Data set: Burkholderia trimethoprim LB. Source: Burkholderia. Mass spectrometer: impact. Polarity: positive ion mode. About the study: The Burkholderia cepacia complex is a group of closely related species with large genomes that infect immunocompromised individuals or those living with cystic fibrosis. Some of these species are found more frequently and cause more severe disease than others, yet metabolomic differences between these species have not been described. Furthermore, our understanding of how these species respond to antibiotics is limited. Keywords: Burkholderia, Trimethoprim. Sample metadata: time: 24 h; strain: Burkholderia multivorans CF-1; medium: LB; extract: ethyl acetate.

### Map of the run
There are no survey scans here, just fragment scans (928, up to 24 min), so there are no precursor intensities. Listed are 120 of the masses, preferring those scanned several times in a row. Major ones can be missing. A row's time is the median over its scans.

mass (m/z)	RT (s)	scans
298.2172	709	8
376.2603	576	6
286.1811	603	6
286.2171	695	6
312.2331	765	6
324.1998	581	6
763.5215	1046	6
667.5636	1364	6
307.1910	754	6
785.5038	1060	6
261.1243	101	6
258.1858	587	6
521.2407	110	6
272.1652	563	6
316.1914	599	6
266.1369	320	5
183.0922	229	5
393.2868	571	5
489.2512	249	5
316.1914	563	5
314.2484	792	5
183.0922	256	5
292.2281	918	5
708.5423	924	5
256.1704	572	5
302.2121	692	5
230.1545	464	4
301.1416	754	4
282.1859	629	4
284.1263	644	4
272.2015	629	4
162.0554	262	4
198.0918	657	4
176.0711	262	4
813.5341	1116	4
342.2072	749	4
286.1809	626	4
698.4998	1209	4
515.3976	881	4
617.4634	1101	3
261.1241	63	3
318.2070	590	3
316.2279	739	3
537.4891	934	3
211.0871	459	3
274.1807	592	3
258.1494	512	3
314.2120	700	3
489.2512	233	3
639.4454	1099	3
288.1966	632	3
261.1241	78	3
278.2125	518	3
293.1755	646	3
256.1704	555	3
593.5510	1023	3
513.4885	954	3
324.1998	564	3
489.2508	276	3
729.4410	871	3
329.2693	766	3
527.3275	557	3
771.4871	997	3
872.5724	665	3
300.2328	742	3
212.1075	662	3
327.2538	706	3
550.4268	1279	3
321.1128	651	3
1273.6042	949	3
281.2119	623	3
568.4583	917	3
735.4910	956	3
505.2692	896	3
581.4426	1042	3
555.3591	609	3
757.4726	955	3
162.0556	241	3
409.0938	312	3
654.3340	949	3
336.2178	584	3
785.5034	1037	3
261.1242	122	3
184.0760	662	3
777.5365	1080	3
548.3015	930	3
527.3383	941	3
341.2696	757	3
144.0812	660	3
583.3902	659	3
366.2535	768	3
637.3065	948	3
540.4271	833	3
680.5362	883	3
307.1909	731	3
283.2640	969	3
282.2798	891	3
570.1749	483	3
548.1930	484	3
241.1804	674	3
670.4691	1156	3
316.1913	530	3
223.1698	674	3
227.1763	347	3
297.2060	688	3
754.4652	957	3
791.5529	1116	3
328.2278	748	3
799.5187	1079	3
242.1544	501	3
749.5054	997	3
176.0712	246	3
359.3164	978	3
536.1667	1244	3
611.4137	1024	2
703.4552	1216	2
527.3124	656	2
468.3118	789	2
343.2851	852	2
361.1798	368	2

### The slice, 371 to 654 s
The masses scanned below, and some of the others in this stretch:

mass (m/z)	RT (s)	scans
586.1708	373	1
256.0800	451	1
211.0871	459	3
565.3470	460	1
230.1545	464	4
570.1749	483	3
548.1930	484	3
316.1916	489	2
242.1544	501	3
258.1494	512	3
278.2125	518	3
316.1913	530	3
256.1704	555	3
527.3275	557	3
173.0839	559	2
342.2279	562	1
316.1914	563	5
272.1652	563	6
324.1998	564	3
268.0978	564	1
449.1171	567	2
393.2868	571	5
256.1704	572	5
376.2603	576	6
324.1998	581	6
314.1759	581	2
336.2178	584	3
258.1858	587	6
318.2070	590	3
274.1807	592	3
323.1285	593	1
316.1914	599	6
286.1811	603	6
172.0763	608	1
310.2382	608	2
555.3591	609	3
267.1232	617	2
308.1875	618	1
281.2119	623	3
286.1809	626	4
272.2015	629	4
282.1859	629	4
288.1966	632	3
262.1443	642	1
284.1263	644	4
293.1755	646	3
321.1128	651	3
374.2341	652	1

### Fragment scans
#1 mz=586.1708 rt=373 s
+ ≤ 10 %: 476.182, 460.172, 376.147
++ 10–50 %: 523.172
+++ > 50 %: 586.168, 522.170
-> Tentative composition C23H37N3NaO7S3+.
Ranked candidates for C23H37N3O7S3 [M+Na]+: Spiruchostatin C, CCC(C)C1NC(=O)C2CSSCCC=CC(CC(=O)NC(CC[S+](C)[O-])C(=O)N2)OC(=O)CC1O, p=0.33 | not listed, p=0.67
Peak formulas, by exact mass: 586.168 = precursor | 522.170 = C22H33N3NaO6S2+ (loss of CH4OS) | 460.172 = C21H31N3NaO3S2+ (loss of C2H6O4S)

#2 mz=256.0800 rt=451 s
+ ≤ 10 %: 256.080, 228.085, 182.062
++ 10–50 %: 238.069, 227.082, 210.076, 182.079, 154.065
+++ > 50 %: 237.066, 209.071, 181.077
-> Likely formula C14H10N2O3 ([M+H]+, ion C14H11N2O3+). The selected precursor is its M+1 isotope peak.

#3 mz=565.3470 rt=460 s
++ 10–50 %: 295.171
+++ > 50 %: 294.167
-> Tentatively 3-hydroxy-C10-homoserine lactone, CCCCCCCC(O)CC(=O)NC1CCOC1=O or a related isomer (C14H25NO4, [2M+Na]+). Another ion of the same compound would help confirm this.
Peak formulas, by exact mass: 294.167 = C14H25NNaO4+

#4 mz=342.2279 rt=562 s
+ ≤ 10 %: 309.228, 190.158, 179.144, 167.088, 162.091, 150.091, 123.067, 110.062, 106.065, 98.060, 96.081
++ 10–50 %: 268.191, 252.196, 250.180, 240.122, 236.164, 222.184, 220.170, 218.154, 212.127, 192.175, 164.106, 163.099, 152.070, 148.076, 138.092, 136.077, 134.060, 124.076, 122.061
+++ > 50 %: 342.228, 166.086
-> Tentative composition C18H32NO5+.
Peak formulas, by exact mass: 342.228 = precursor | 268.191 = C15H26NO3+ (loss of C3H6O2) | 252.196 = C15H26NO2+ (loss of C3H6O3) | 250.180 = C15H24NO2+ (loss of C3H8O3) | 220.170 = C14H22NO+ (loss of C4H10O4) | 192.175 = C13H22N+ (loss of C5H10O5) | 166.086 = C9H12NO2+ (loss of C9H20O3) | 164.106 = C10H14NO+ (loss of C8H18O4) | 163.099 = C10H13NO+• | 162.091 = C10H12NO+ | 152.070 = C8H10NO2+ (loss of C10H22O3) | 150.091 = C9H12NO+ (loss of C9H20O4) | 148.076 = C9H10NO+ | 138.092 = C8H12NO+ | 136.077 = C8H10NO+ | 134.060 = C8H8NO+ | 124.076 = C7H10NO+ | 123.067 = C7H9NO+• | 122.061 = C7H8NO+ | 106.065 = C7H8N+ | 98.060 = C5H8NO+ | 96.081 = C6H10N+

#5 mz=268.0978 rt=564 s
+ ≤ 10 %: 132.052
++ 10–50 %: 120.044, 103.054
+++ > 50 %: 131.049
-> Likely formula C16H13NO3 ([M+H]+, ion C16H14NO3+). Likely class: Cinnamic acids and derivatives.
Ranked candidates for C16H13NO3 [M+H]+: 2-[[(E)-3-phenylprop-2-enoyl]amino]benzoic acid, O=C(C=Cc1ccccc1)Nc1ccccc1C(=O)O, p=0.20 | not listed, p=0.80
Peak formulas, by exact mass: 131.049 = C9H7O+ (loss of C7H7NO2) | 120.044 = C7H6NO+ (loss of C9H8O2) | 103.054 = C8H7+ (loss of C8H7NO3)

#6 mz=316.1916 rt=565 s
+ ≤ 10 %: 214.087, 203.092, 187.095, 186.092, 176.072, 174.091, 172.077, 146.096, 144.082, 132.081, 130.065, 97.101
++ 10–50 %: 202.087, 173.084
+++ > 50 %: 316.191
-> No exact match. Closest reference: HMHQ, CCCCCCCc1nc2ccccc2c(O)c1C ([M+H]+ 258.1852), shifted by +58.0055 (+C2H2O2). Likely C19H25NO3, observed as [M+H]+. The formula is firmer than the structure.
Peak formulas, by exact mass: 316.191 = precursor | 202.087 = C12H12NO2+ (loss of C7H14O) | 186.092 = C12H12NO+ (loss of C7H14O2) | 174.091 = C11H12NO+ (loss of C8H14O2) | 173.084 = C11H11NO+• | 144.082 = C10H10N+ (loss of C9H16O3) | 130.065 = C9H8N+ (loss of C10H18O3)

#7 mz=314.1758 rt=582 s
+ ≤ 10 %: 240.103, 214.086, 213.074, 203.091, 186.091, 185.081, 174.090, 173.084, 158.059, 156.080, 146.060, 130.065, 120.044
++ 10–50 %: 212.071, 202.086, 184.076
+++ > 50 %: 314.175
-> Formula only (level 4): ion C19H24NO3+; adduct uncertain.
Peak formulas, by exact mass: 314.175 = precursor | 240.103 = C15H14NO2+ (loss of C4H10O) | 214.086 = C13H12NO2+ (loss of C6H12O) | 212.071 = C13H10NO2+ (loss of C6H14O) | 202.086 = C12H12NO2+ (loss of C7H12O) | 186.091 = C12H12NO+ (loss of C7H12O2) | 184.076 = C12H10NO+ (loss of C7H14O2) | 173.084 = C11H11NO+• | 158.059 = C10H8NO+ (loss of C9H16O2) | 156.080 = C11H10N+ (loss of C8H14O3) | 146.060 = C9H8NO+ (loss of C10H16O2) | 130.065 = C9H8N+ (loss of C10H16O3) | 120.044 = C7H6NO+ (loss of C12H18O2)

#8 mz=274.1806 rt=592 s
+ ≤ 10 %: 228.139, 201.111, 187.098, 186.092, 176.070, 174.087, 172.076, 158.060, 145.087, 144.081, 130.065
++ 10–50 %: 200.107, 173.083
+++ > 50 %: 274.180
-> Likely formula C17H23NO2 ([M+H]+, ion C17H24NO2+). Likely class: Quinolines and derivatives.
Ranked candidates for C17H23NO2 [M+H]+: CCCCCCCc1c(C)c(O)c2ccccc2[n+]1[O-] (in silico), p=0.13 | 3-heptyl-1-hydroxy-2-methylquinolin-4-one, CCCCCCCc1c(C)n(O)c2ccccc2c1=O, p=0.07 | 2-n-octyl-4-hydroxyquinoline N-oxide, CCCCCCCCc1cc(O)c2ccccc2[n+]1[O-], p=0.06 | not listed, p=0.74
Peak formulas, by exact mass: 274.180 = precursor | 200.107 = C13H14NO+ (loss of C4H10O) | 186.092 = C12H12NO+ (loss of C5H12O) | 176.070 = C10H10NO2+ (loss of C7H14) | 173.083 = C11H11NO+• | 172.076 = C11H10NO+ (loss of C6H14O) | 158.060 = C10H8NO+ (loss of C7H16O) | 144.081 = C10H10N+ (loss of C7H14O2) | 130.065 = C9H8N+ (loss of C8H16O2)

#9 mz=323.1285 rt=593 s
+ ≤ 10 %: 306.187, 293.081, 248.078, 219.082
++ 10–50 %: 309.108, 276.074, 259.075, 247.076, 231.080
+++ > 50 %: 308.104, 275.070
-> Likely formula C20H18O4 ([M+H]+, ion C20H19O4+). Likely class: Benzene and substituted derivatives.
Ranked candidates for C20H18O4 [M+H]+: 4''-Deoxyterphenyllin, COc1cc(-c2ccccc2)c(OC)c(O)c1-c1ccc(O)cc1, p=0.05 | 2,5-dimethoxy-3,6-diphenylbenzene-1,4-diol, COc1c(O)c(-c2ccccc2)c(OC)c(O)c1-c1ccccc1, p=0.05 | 4,6-dimethoxy-2,5-diphenylbenzene-1,3-diol, COc1c(O)c(-c2ccccc2)c(O)c(OC)c1-c1ccccc1, p=0.05 | 3-(4-hydroxyphenyl)-2,5-dimethoxy-6-phenylphenol, COc1cc(-c2ccc(O)cc2)c(OC)c(O)c1-c1ccccc1, p=0.05 | not listed, p=0.80
Peak formulas, by exact mass: 308.104 = C19H16O4+• | 293.081 = C18H13O4+ (loss of C2H6) | 275.070 = C18H11O3+ | 259.075 = C18H11O2+ | 247.076 = C17H11O2+ (loss of C3H8O2) | 231.080 = C17H11O+ (loss of C3H8O3)

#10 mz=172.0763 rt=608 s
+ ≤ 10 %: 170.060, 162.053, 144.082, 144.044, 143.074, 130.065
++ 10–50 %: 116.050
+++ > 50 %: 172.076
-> Ion formula C11H10NO+; adduct and structure open.
Peak formulas, by exact mass: 172.076 = precursor | 144.082 = C10H10N+ (loss of CO) | 144.044 = C9H6NO+ (loss of C2H4) | 130.065 = C9H8N+ (loss of C2H2O) | 116.050 = C8H6N+ (loss of C3H4O)

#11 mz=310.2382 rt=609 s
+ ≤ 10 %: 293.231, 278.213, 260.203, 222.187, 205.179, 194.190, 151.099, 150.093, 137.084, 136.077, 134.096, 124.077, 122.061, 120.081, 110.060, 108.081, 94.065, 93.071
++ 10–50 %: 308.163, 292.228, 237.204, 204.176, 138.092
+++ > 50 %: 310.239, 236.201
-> Ion formula C18H32NO3+; adduct and structure open.
Peak formulas, by exact mass: 310.239 = precursor | 292.228 = C18H30NO2+ (loss of H2O) | 236.201 = C15H26NO+ (loss of C3H6O2) | 204.176 = C14H22N+ (loss of C4H10O3) | 194.190 = C13H24N+ (loss of C5H8O3) | 151.099 = C9H13NO+• | 136.077 = C8H10NO+ (loss of C10H22O2) | 124.077 = C7H10NO+ (loss of C11H22O2) | 120.081 = C8H10N+ (loss of C10H22O3) | 110.060 = C6H8NO+ | 108.081 = C7H10N+

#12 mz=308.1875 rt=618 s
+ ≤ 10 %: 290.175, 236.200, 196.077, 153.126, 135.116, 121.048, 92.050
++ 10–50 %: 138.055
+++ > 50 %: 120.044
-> Likely formula C17H25NO4 ([M+H]+, ion C17H26NO4+). Likely class: Benzene and substituted derivatives.
Ranked candidates for C17H25NO4 [M+H]+: O=C(CCCCCCCCCO)Nc1ccccc1C(=O)O (in silico), p=0.15 | not listed, p=0.85
Peak formulas, by exact mass: 290.175 = C17H24NO3+ (loss of H2O) | 236.200 = C15H26NO+ (loss of C2O3) | 153.126 = C10H17O+ (loss of C7H9NO3) | 138.055 = C7H8NO2+ (loss of C10H18O2) | 135.116 = C10H15+ (loss of C7H11NO4) | 120.044 = C7H6NO+ (loss of C10H20O3) | 92.050 = C6H6N+

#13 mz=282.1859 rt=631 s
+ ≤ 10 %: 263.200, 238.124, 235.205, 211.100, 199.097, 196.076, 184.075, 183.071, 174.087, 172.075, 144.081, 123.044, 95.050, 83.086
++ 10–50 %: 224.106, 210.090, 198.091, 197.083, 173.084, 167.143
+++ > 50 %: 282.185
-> Tentative formulas, best first: C19H24NO+, score 0.84. If right, neutral C19H23NO, [M+H]+. If C19H24NO+: fragment formulas: 224.106 C15H14NO+, 198.091 C13H12NO+, 196.076 C13H10NO+, 184.075 C12H10NO+, 172.075 C11H10NO+, 167.143 C11H19O+, 144.081 C10H10N+, 95.050 C6H7O+, 83.086 C6H11+. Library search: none.

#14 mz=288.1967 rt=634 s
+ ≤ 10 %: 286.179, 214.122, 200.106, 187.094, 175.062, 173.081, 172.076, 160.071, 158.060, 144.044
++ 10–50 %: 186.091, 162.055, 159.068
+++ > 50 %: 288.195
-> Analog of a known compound (CCCCCCCCCc1c(C)c(O)c2ccccc2[n+]1[O-]); mass difference -14.0157, -CH2. That gives C18H25NO2 ([M+H]+). Likely change: one CH2 fewer (demethylated form or lower homolog).
Peak formulas, by exact mass: 288.195 = precursor | 214.122 = C14H16NO+ (loss of C4H10O) | 186.091 = C12H12NO+ (loss of C6H14O) | 172.076 = C11H10NO+ (loss of C7H16O) | 162.055 = C9H8NO2+ (loss of C9H18) | 159.068 = C10H9NO+• | 158.060 = C10H8NO+ (loss of C8H18O) | 144.044 = C9H6NO+ (loss of C9H20O)

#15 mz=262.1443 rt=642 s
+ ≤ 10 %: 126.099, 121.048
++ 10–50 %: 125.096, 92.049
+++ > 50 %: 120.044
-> Ion formula C15H20NO3+; adduct and structure open. Likely class: Benzene and substituted derivatives.
Peak formulas, by exact mass: 125.096 = C8H13O+ (loss of C7H7NO2) | 120.044 = C7H6NO+ (loss of C8H14O2) | 92.049 = C6H6N+ (loss of C9H14O3)

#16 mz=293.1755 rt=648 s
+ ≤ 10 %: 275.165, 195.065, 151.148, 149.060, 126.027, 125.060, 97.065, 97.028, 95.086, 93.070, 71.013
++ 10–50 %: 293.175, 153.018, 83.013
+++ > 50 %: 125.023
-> Ion formula C17H25O4+; adduct and structure open.
Peak formulas, by exact mass: 293.175 = precursor | 275.165 = C17H23O3+ (loss of H2O) | 195.065 = C10H11O4+ (loss of C7H14) | 153.018 = C7H5O4+ (loss of C10H20) | 151.148 = C11H19+ (loss of C6H6O4) | 125.060 = C7H9O2+ (loss of C10H16O2) | 125.023 = C6H5O3+ (loss of C11H20O) | 97.065 = C6H9O+ (loss of C11H16O3) | 83.013 = C4H3O2+ | 71.013 = C3H3O2+

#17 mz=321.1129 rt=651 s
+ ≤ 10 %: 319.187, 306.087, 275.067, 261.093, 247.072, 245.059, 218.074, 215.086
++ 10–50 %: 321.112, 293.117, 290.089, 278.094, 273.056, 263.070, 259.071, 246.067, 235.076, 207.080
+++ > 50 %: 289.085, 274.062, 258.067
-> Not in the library, but it fragments like Terphenyllin (COc1cc(-c2ccc(O)cc2)c(OC)c(O)c1-c1ccc(O)cc1) offset by -18.0106 = -H2O. Ion formula C20H17O4+. Treat the relationship as a lead only.
Peak formulas, by exact mass: 321.112 = precursor | 289.085 = C19H13O3+ (loss of CH4O) | 274.062 = C18H10O3+• | 263.070 = C17H11O3+ (loss of C3H6O) | 258.067 = C18H10O2+• | 246.067 = C17H10O2+• | 245.059 = C17H9O2+ (loss of C3H8O2) | 207.080 = C15H11O+ (loss of C5H6O3)

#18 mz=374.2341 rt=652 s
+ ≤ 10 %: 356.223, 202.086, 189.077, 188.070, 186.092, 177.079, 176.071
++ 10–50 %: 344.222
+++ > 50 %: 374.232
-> Ion formula C22H32NO4+; adduct and structure open.
Peak formulas, by exact mass: 374.232 = precursor | 356.223 = C22H30NO3+ (loss of H2O) | 344.222 = C21H30NO3+ (loss of CH2O) | 202.086 = C12H12NO2+ (loss of C10H20O2) | 186.092 = C12H12NO+ (loss of C10H20O3) | 177.079 = C10H11NO2+• | 176.071 = C10H10NO2+ (loss of C12H22O2)

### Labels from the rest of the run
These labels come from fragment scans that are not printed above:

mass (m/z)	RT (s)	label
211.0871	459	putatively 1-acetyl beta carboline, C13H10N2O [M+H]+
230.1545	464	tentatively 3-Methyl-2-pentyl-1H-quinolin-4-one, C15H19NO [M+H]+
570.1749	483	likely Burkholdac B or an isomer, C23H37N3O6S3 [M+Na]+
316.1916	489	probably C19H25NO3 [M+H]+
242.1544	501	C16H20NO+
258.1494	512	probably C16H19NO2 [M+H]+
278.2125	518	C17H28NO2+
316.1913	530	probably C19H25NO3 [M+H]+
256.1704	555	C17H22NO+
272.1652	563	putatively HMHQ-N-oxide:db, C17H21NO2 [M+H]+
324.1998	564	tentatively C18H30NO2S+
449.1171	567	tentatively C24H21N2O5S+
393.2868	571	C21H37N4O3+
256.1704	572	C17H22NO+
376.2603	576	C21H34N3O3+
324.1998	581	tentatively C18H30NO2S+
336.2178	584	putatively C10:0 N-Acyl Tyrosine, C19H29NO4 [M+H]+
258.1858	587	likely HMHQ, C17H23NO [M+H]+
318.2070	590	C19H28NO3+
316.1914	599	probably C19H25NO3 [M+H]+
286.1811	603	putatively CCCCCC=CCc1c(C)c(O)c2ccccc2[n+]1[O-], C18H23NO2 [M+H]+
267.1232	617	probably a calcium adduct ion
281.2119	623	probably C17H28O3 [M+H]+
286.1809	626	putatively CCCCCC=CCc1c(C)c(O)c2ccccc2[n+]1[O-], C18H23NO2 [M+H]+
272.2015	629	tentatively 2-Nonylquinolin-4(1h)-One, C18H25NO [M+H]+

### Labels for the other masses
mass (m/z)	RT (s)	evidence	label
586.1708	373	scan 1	tentatively C23H37N3NaO7S3+
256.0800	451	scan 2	perhaps an isotope peak of C14H11N2O3+
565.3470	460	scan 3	tentatively 3-hydroxy-C10-homoserine lactone or an isomer, C14H25NO4 [2M+Na]+
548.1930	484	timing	probably [M+H]+ of the molecule that gives 570.1749 (likely Burkholdac B or an isomer)
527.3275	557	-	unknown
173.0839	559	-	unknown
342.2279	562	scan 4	tentatively C18H32NO5+
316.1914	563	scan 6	probably C19H25NO3 [M+H]+
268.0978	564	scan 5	probably C16H13NO3 [M+H]+
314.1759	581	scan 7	C19H24NO3+
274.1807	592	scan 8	probably C17H23NO2 [M+H]+
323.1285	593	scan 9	probably C20H18O4 [M+H]+
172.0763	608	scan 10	C11H10NO+
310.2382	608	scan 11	C18H32NO3+
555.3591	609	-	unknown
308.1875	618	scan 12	probably C17H25NO4 [M+H]+
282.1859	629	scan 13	unknown
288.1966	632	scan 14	probably C18H25NO2 [M+H]+
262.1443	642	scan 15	C15H20NO3+
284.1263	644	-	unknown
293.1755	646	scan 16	C17H25O4+
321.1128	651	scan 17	C20H17O4+
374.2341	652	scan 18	C22H32NO4+

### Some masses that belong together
- At 483 s, 2 masses probably come from one molecule, likely Burkholdac B or an isomer (C23H37N3O6S3): 570.1749 [M+Na]+ and 548.1930 [M+H]+.